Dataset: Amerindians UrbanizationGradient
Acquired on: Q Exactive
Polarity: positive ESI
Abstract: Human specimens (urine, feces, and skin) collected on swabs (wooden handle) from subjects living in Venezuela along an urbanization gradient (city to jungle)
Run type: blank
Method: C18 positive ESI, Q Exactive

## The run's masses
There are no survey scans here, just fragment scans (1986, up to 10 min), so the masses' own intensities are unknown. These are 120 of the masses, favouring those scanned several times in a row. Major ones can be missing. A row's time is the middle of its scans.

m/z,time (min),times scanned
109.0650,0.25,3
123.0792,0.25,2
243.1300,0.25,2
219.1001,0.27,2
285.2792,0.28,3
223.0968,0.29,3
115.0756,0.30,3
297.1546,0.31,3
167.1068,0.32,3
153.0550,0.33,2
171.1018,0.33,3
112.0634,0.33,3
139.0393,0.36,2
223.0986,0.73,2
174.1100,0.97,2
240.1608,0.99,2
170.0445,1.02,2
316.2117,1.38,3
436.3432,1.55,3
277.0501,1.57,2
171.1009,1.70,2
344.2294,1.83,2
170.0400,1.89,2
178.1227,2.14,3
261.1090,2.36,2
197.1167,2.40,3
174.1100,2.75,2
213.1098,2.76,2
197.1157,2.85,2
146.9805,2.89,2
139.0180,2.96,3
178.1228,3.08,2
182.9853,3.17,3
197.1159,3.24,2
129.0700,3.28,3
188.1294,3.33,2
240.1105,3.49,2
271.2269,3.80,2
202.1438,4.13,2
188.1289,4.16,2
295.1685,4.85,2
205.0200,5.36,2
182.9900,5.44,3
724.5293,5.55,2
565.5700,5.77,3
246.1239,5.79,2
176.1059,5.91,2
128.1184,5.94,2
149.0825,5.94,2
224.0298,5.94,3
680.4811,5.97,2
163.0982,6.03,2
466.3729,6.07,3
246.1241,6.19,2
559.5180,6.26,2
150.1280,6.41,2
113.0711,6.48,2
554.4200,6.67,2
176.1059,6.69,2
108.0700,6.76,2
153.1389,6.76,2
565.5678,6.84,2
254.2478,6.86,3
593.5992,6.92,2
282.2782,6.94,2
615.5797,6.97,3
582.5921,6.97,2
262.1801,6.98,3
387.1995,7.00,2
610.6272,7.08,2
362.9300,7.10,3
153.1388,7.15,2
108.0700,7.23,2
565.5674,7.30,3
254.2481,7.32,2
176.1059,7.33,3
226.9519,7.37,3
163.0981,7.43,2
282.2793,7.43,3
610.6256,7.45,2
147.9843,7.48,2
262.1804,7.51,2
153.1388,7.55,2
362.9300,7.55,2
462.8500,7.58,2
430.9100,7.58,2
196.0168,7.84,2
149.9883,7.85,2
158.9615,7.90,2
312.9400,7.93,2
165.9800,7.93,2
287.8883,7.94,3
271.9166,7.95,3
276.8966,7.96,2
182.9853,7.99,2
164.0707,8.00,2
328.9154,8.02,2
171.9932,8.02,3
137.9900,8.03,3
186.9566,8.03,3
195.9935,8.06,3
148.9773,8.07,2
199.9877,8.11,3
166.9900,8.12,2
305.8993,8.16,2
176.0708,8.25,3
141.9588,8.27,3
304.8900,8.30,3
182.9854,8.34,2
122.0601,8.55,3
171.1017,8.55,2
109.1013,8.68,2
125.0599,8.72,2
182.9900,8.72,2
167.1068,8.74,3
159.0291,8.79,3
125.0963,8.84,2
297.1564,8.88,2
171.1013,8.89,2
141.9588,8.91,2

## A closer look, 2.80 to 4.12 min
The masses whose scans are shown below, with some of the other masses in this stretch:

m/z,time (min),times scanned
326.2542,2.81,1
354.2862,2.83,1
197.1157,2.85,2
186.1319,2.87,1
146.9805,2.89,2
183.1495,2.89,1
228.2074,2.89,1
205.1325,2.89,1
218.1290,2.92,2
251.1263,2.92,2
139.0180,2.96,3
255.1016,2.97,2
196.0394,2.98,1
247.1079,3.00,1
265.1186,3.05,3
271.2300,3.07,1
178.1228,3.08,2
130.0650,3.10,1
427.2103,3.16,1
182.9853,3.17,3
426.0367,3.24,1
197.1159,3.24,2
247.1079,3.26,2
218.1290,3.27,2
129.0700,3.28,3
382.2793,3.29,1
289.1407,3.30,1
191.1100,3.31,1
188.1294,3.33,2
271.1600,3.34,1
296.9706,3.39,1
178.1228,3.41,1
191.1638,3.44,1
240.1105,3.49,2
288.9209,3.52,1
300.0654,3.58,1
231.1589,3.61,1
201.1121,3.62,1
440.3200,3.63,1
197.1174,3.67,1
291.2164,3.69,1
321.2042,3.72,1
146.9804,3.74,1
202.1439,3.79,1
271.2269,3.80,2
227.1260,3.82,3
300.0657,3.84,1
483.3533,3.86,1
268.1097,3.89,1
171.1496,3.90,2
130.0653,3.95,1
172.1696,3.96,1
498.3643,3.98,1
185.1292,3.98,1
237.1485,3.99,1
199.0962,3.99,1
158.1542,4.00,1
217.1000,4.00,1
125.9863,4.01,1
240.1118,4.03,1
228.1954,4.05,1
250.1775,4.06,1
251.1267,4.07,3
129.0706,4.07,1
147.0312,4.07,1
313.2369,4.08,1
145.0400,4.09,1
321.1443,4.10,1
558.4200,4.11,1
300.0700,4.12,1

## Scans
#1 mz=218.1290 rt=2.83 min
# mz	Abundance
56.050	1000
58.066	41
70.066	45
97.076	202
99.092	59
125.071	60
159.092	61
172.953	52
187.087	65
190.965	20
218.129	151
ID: Neutral formula C12H15N3O ([M+H]+); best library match Noramidopyrine, SMILES CNc1c(C)n(C)n(-c2ccccc2)c1=O. Class: Azoles.
Peak assignments:
m/z 218.129 C12H16N3O+ precursor
m/z 159.092 C10H11N2+ loss of C2H5NO
m/z 97.076 C5H9N2+
m/z 70.066 C4H8N+
m/z 58.066 C3H8N+
m/z 56.050 C3H6N+

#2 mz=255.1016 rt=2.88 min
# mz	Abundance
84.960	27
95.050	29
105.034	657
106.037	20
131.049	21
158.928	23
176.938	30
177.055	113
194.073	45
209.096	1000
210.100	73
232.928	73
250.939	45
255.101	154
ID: Neutral formula C16H14O3 ([M+H]+); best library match Ketoprofen, SMILES CC(C(=O)O)c1cccc(C(=O)c2ccccc2)c1.
Peak assignments:
m/z 255.101 C16H15O3+ precursor
m/z 209.096 C15H13O+ loss of CH2O2
m/z 177.055 C10H9O3+ (*C(=O)c1cccc(C(C)C(=O)O)c1)
m/z 131.049 C9H7O+
m/z 105.034 C7H5O+ benzoyl

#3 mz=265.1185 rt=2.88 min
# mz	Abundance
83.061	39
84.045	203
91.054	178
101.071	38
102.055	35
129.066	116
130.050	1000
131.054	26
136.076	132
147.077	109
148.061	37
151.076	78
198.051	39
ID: Neutral formula C13H16N2O4 ([M+H]+); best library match Phenylacetylglutamine, SMILES NC(=O)CCC(NC(=O)Cc1ccccc1)C(=O)O. (Carboxylic acids and derivatives).
Peak assignments:
m/z 147.077 C5H11N2O3+ (*NC(CCC(N)=O)C(=O)O)
m/z 136.076 C8H10NO+ (*NC(=O)Cc1ccccc1)
m/z 130.050 C5H8NO3+ (*C(CCC(N)=O)C(=O)O)
m/z 129.066 C5H9N2O2+
m/z 102.055 C4H8NO2+
m/z 101.071 C4H9N2O+
m/z 91.054 C7H7+ benzyl/tropylium
m/z 84.045 C4H6NO+
m/z 83.061 C4H7N2+

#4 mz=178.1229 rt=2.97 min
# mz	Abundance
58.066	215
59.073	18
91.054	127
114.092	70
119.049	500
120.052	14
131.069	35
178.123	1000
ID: The ion is C11H16NO+.
Ranked candidates for C11H16NO [M]+:
(3-formylphenyl)methyl-trimethylazanium, C[N+](C)(C)Cc1cccc(C=O)c1, p=0.30
(2-formylphenyl)methyl-trimethylazanium, C[N+](C)(C)Cc1ccccc1C=O, p=0.27
trimethyl(phenacyl)azanium, C[N+](C)(C)CC(=O)c1ccccc1, p=0.16
(4-formylphenyl)methyl-trimethylazanium, C[N+](C)(C)Cc1ccc(C=O)cc1, p=0.04
something else, p=0.23
Peak assignments:
m/z 178.123 C11H16NO+ precursor
m/z 119.049 C8H7O+ loss of C3H9N
m/z 114.092 C6H12NO+ loss of C5H4
m/z 91.054 C7H7+ loss of C4H9NO
m/z 58.066 C3H8N+

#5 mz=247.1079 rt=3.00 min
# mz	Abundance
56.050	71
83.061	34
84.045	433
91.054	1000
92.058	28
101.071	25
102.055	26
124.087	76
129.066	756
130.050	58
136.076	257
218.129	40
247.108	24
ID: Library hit: Antineoplaston A10; C13H14N2O3; [M+H]+; O=C1CCC(NC(=O)Cc2ccccc2)C(=O)N1. Class: Carboxylic acids and derivatives.
Peak assignments:
m/z 247.108 C13H15N2O3+ precursor
m/z 136.076 C8H10NO+ (*NC(=O)Cc1ccccc1)
m/z 129.066 C5H9N2O2+ (*NC1CCC(=O)NC1=O)
m/z 101.071 C4H9N2O+
m/z 91.054 C7H7+ benzyl/tropylium
m/z 84.045 C4H6NO+
m/z 83.061 C4H7N2+
m/z 56.050 C3H6N+

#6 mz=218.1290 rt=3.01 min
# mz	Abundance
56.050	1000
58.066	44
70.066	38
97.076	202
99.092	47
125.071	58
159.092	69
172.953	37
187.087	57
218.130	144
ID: [M+H]+ of Noramidopyrine (C12H15N3O); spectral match. CNc1c(C)n(C)n(-c2ccccc2)c1=O.
Peak assignments:
m/z 218.130 C12H16N3O+ precursor
m/z 159.092 C10H11N2+ loss of C2H5NO
m/z 97.076 C5H9N2+
m/z 70.066 C4H8N+
m/z 58.066 C3H8N+
m/z 56.050 C3H6N+

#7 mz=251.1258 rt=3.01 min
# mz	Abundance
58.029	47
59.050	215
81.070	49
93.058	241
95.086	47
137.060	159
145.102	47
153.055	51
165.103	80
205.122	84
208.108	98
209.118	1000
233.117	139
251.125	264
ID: The ion is C12H20NaO4+. Another ion of the same compound would help confirm this.
Peak assignments:
m/z 251.125 C12H20NaO4+ precursor
m/z 209.118 C12H17O3+
m/z 153.055 C8H9O3+
m/z 145.102 C11H13+
m/z 137.060 C8H9O2+
m/z 95.086 C7H11+
m/z 81.070 C6H9+
m/z 59.050 C3H7O+

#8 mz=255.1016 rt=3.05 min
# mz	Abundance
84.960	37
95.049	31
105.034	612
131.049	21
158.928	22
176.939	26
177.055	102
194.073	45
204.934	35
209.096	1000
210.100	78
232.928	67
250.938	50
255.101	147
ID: C16H14O3, seen as [M+H]+. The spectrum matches Ketoprofen, O=C(O)C(C)c1cccc(C(=O)c2ccccc2)c1 (MSI level 2).
Peak assignments:
m/z 255.101 C16H15O3+ precursor
m/z 209.096 C15H13O+ loss of CH2O2
m/z 177.055 C10H9O3+ (*C(=O)c1cccc(C(C)C(=O)O)c1)
m/z 131.049 C9H7O+
m/z 105.034 C7H5O+ benzoyl

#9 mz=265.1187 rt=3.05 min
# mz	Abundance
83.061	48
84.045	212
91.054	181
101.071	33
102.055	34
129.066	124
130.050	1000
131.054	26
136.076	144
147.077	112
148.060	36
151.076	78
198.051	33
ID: Neutral formula C13H16N2O4 ([M+H]+); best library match Phenylacetylglutamine, SMILES C(N)(=O)CCC(NC(=O)Cc1ccccc1)C(=O)O. Stereochemistry is not determined.
Peak assignments:
m/z 147.077 C5H11N2O3+ (*NC(CCC(N)=O)C(=O)O)
m/z 136.076 C8H10NO+ (*NC(=O)Cc1ccccc1)
m/z 130.050 C5H8NO3+ (*C(CCC(N)=O)C(=O)O)
m/z 129.066 C5H9N2O2+
m/z 102.055 C4H8NO2+
m/z 101.071 C4H9N2O+
m/z 91.054 C7H7+ benzyl/tropylium
m/z 84.045 C4H6NO+
m/z 83.061 C4H7N2+

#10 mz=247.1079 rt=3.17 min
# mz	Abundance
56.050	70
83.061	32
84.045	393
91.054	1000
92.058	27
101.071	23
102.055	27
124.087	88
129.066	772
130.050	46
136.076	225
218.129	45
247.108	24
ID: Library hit: Antineoplaston A10; C13H14N2O3; [M+H]+; O=C1CCC(NC(=O)Cc2ccccc2)C(=O)N1. (Organic acids and derivatives / Carboxylic acids and derivatives).
Peak assignments:
m/z 247.108 C13H15N2O3+ precursor
m/z 136.076 C8H10NO+ (*NC(=O)Cc1ccccc1)
m/z 129.066 C5H9N2O2+ (*NC1CCC(=O)NC1=O)
m/z 101.071 C4H9N2O+
m/z 91.054 C7H7+ benzyl/tropylium
m/z 84.045 C4H6NO+
m/z 83.061 C4H7N2+
m/z 56.050 C3H6N+

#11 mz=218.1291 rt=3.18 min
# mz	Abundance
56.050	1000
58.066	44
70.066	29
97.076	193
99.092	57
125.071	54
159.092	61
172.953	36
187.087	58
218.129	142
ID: C12H15N3O, seen as [M+H]+. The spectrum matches Noramidopyrine, c1ccccc1-n1c(=O)c(NC)c(C)n1C (MSI level 2).
Peak assignments:
m/z 218.129 C12H16N3O+ precursor
m/z 159.092 C10H11N2+ loss of C2H5NO
m/z 97.076 C5H9N2+
m/z 70.066 C4H8N+
m/z 58.066 C3H8N+
m/z 56.050 C3H6N+

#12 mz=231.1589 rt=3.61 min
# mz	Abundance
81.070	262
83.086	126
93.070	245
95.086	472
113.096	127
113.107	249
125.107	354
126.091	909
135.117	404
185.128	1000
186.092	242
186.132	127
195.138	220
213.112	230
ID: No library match. No confident formula. Precursor loses 2 H2O to 195.138. Small ions: 125.107 C7H13N2+, 113.107 C6H13N2+, 113.096 C7H13O+, 95.086 C7H11+, 83.086 C6H11+, 81.070 C6H9+.

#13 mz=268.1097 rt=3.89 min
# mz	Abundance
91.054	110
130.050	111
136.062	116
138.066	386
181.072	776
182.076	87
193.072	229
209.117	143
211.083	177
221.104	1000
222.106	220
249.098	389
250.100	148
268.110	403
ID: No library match. No confident formula. Small ions: 138.066 C6H8N3O+, 91.054 C7H7+.

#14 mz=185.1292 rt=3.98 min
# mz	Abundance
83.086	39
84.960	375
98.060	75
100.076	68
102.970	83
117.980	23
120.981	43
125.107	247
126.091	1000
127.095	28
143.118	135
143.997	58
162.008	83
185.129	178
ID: Likely formula C9H16N2O2 ([M+H]+, ion C9H17N2O2+).
Ranked candidates for C9H16N2O2 [M+H]+:
N-[3-(2-oxopyrrolidin-1-yl)propyl]acetamide, CC(=O)NCCCN1CCCC1=O, p=0.51
something else, p=0.49
Peak assignments:
m/z 185.129 C9H17N2O2+ precursor
m/z 143.118 C7H15N2O+ loss of C2H2O
m/z 126.091 C7H12NO+ loss of C2H5NO
m/z 125.107 C7H13N2+ loss of C2H4O2
m/z 100.076 C5H10NO+ loss of C4H7NO
m/z 98.060 C5H8NO+ loss of C4H9NO

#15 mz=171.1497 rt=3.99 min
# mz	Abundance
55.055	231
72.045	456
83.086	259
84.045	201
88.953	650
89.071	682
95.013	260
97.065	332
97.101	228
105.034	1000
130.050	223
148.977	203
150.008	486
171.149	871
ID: The ion is C9H19N2O+. This scan alone may not settle the call.

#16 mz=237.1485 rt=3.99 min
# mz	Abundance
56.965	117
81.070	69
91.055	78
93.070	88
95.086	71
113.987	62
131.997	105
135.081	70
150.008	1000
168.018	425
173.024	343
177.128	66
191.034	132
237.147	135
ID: The ion is C14H21O3+. This scan alone may not settle the call. Much of the strong signal is not assigned to this ion.

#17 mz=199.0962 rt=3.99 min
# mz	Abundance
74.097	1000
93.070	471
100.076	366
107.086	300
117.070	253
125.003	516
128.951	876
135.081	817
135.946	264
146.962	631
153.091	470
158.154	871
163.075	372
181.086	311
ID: The ion is C10H15O4+. This scan alone may not settle the call. Much of the strong signal is not assigned to this ion.

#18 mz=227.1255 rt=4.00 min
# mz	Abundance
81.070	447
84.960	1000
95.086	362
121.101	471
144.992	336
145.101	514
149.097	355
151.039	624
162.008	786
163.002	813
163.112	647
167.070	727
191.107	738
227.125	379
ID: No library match. No confident formula.

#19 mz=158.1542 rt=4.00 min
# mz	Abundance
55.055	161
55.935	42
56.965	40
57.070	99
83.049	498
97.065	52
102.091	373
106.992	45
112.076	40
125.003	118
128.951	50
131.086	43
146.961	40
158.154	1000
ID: Likely formula C9H19NO ([M+H]+, ion C9H20NO+).
Peak assignments:
m/z 158.154 C9H20NO+ precursor
m/z 102.091 C5H12NO+ loss of C4H8
m/z 83.049 C5H7O+
m/z 57.070 C4H9+
m/z 55.055 C4H7+

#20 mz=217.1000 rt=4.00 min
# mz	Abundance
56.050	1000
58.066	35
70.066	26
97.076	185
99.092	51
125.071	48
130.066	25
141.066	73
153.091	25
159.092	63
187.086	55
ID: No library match. Tentative formulas, best first: C9H17N2O2S+ 0.18. Small ions: 141.066 C6H9N2O2+, 99.092 C5H11N2+, 97.076 C5H9N2+, 56.050 C3H6N+.

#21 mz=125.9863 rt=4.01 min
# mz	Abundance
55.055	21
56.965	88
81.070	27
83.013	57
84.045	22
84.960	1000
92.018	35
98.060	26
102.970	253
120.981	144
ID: Reads as calcium adduct ion (CaC3H4NO2+).

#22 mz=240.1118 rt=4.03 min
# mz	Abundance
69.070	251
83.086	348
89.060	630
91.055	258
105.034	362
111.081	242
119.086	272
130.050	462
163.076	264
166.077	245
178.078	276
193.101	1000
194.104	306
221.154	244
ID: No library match. No confident formula. Small ions: 119.086 C9H11+, 111.081 C7H11O+, 91.055 C7H7+, 89.060 C4H9O2+, 83.086 C6H11+, 69.070 C5H9+.

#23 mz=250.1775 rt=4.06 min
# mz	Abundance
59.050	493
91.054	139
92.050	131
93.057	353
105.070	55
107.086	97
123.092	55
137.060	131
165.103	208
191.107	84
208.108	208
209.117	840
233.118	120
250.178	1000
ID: The ion is C13H25NNaO2+. Another ion of the same compound would help confirm this.

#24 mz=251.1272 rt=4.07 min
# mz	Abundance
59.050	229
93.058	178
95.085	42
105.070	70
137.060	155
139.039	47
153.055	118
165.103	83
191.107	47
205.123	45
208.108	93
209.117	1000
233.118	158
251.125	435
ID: Reads as magnesium adduct ion (MgC14H17N3+).

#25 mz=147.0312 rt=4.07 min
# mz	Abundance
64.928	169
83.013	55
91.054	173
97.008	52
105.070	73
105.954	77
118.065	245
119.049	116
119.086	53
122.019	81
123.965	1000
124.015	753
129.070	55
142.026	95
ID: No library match. No confident formula. Small ions: 83.013 C4H3O2+.

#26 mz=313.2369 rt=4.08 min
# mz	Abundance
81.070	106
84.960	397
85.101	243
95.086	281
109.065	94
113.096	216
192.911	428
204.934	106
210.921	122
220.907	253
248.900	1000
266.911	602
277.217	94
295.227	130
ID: The ion is C18H33O4+. This scan alone may not settle the call. Much of the strong signal is not assigned to this ion.

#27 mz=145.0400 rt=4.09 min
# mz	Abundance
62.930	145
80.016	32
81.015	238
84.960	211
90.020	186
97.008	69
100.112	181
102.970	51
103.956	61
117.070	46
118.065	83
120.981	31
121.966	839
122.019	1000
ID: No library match. No confident formula.

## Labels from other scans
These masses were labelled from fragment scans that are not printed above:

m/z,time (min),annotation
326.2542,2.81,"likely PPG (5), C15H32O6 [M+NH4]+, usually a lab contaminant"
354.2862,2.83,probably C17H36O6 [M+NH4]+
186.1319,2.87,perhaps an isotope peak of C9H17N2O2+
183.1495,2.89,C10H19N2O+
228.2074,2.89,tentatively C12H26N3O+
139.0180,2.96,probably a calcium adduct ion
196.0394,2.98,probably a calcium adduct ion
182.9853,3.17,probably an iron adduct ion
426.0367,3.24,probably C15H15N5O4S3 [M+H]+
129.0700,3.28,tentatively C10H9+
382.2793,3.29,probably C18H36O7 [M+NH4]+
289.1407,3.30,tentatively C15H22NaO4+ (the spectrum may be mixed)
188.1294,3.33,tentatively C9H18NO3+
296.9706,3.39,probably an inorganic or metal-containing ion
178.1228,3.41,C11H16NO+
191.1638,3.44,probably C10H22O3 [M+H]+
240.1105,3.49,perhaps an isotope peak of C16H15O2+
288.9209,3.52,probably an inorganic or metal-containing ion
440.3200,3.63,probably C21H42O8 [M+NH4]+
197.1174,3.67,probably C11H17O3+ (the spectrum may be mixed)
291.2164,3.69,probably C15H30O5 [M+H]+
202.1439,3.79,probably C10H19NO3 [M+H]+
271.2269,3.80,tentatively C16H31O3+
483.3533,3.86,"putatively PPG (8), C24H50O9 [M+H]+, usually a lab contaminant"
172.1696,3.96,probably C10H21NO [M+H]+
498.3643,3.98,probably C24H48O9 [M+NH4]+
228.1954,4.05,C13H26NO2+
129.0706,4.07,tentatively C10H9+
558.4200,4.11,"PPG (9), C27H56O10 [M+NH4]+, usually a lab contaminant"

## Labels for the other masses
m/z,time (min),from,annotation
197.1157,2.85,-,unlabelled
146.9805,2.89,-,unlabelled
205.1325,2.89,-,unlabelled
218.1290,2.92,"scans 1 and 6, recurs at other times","putatively Noramidopyrine, C12H15N3O [M+H]+ (perhaps background, or a peak's tail)"
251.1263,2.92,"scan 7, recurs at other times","probably C12H20NaO4+ (perhaps background, or a peak's tail)"
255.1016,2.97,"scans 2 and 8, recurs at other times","putatively Ketoprofen, C16H14O3 [M+H]+ (perhaps background, or a peak's tail)"
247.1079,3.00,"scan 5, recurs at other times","putatively Antineoplaston A10, C13H14N2O3 [M+H]+ (perhaps background, or a peak's tail)"
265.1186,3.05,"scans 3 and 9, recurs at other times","putatively Phenylacetylglutamine, C13H16N2O4 [M+H]+ (perhaps background, or a peak's tail)"
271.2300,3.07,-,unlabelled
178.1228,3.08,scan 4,C11H16NO+
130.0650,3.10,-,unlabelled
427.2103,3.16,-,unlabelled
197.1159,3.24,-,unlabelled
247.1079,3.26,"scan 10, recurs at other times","putatively Antineoplaston A10, C13H14N2O3 [M+H]+ (perhaps background, or a peak's tail)"
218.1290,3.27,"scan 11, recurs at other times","putatively Noramidopyrine, C12H15N3O [M+H]+ (perhaps background, or a peak's tail)"
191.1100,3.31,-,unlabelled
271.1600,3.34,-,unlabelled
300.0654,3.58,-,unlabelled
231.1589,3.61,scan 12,unlabelled
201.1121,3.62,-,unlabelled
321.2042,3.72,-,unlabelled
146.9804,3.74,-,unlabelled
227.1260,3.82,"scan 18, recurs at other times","unlabelled (perhaps background, or a peak's tail)"
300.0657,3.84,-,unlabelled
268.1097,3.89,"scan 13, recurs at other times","unlabelled (perhaps background, or a peak's tail)"
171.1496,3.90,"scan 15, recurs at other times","probably C9H19N2O+ (perhaps background, or a peak's tail)"
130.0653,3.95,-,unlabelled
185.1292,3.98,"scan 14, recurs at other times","probably C9H16N2O2 [M+H]+ (perhaps background, or a peak's tail)"
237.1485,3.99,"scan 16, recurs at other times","probably C14H21O3+ (the spectrum may be mixed) (perhaps background, or a peak's tail)"
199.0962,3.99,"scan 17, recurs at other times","probably C10H15O4+ (the spectrum may be mixed) (perhaps background, or a peak's tail)"
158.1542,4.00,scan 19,probably C9H19NO [M+H]+
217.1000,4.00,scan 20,unlabelled
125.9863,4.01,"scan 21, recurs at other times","probably a calcium adduct ion (perhaps background, or a peak's tail)"
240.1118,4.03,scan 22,unlabelled
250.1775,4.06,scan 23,probably C13H25NNaO2+
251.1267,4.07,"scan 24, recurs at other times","probably a magnesium adduct ion (perhaps background, or a peak's tail)"
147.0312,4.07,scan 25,unlabelled
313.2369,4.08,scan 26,probably C18H33O4+ (the spectrum may be mixed)
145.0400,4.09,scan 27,unlabelled
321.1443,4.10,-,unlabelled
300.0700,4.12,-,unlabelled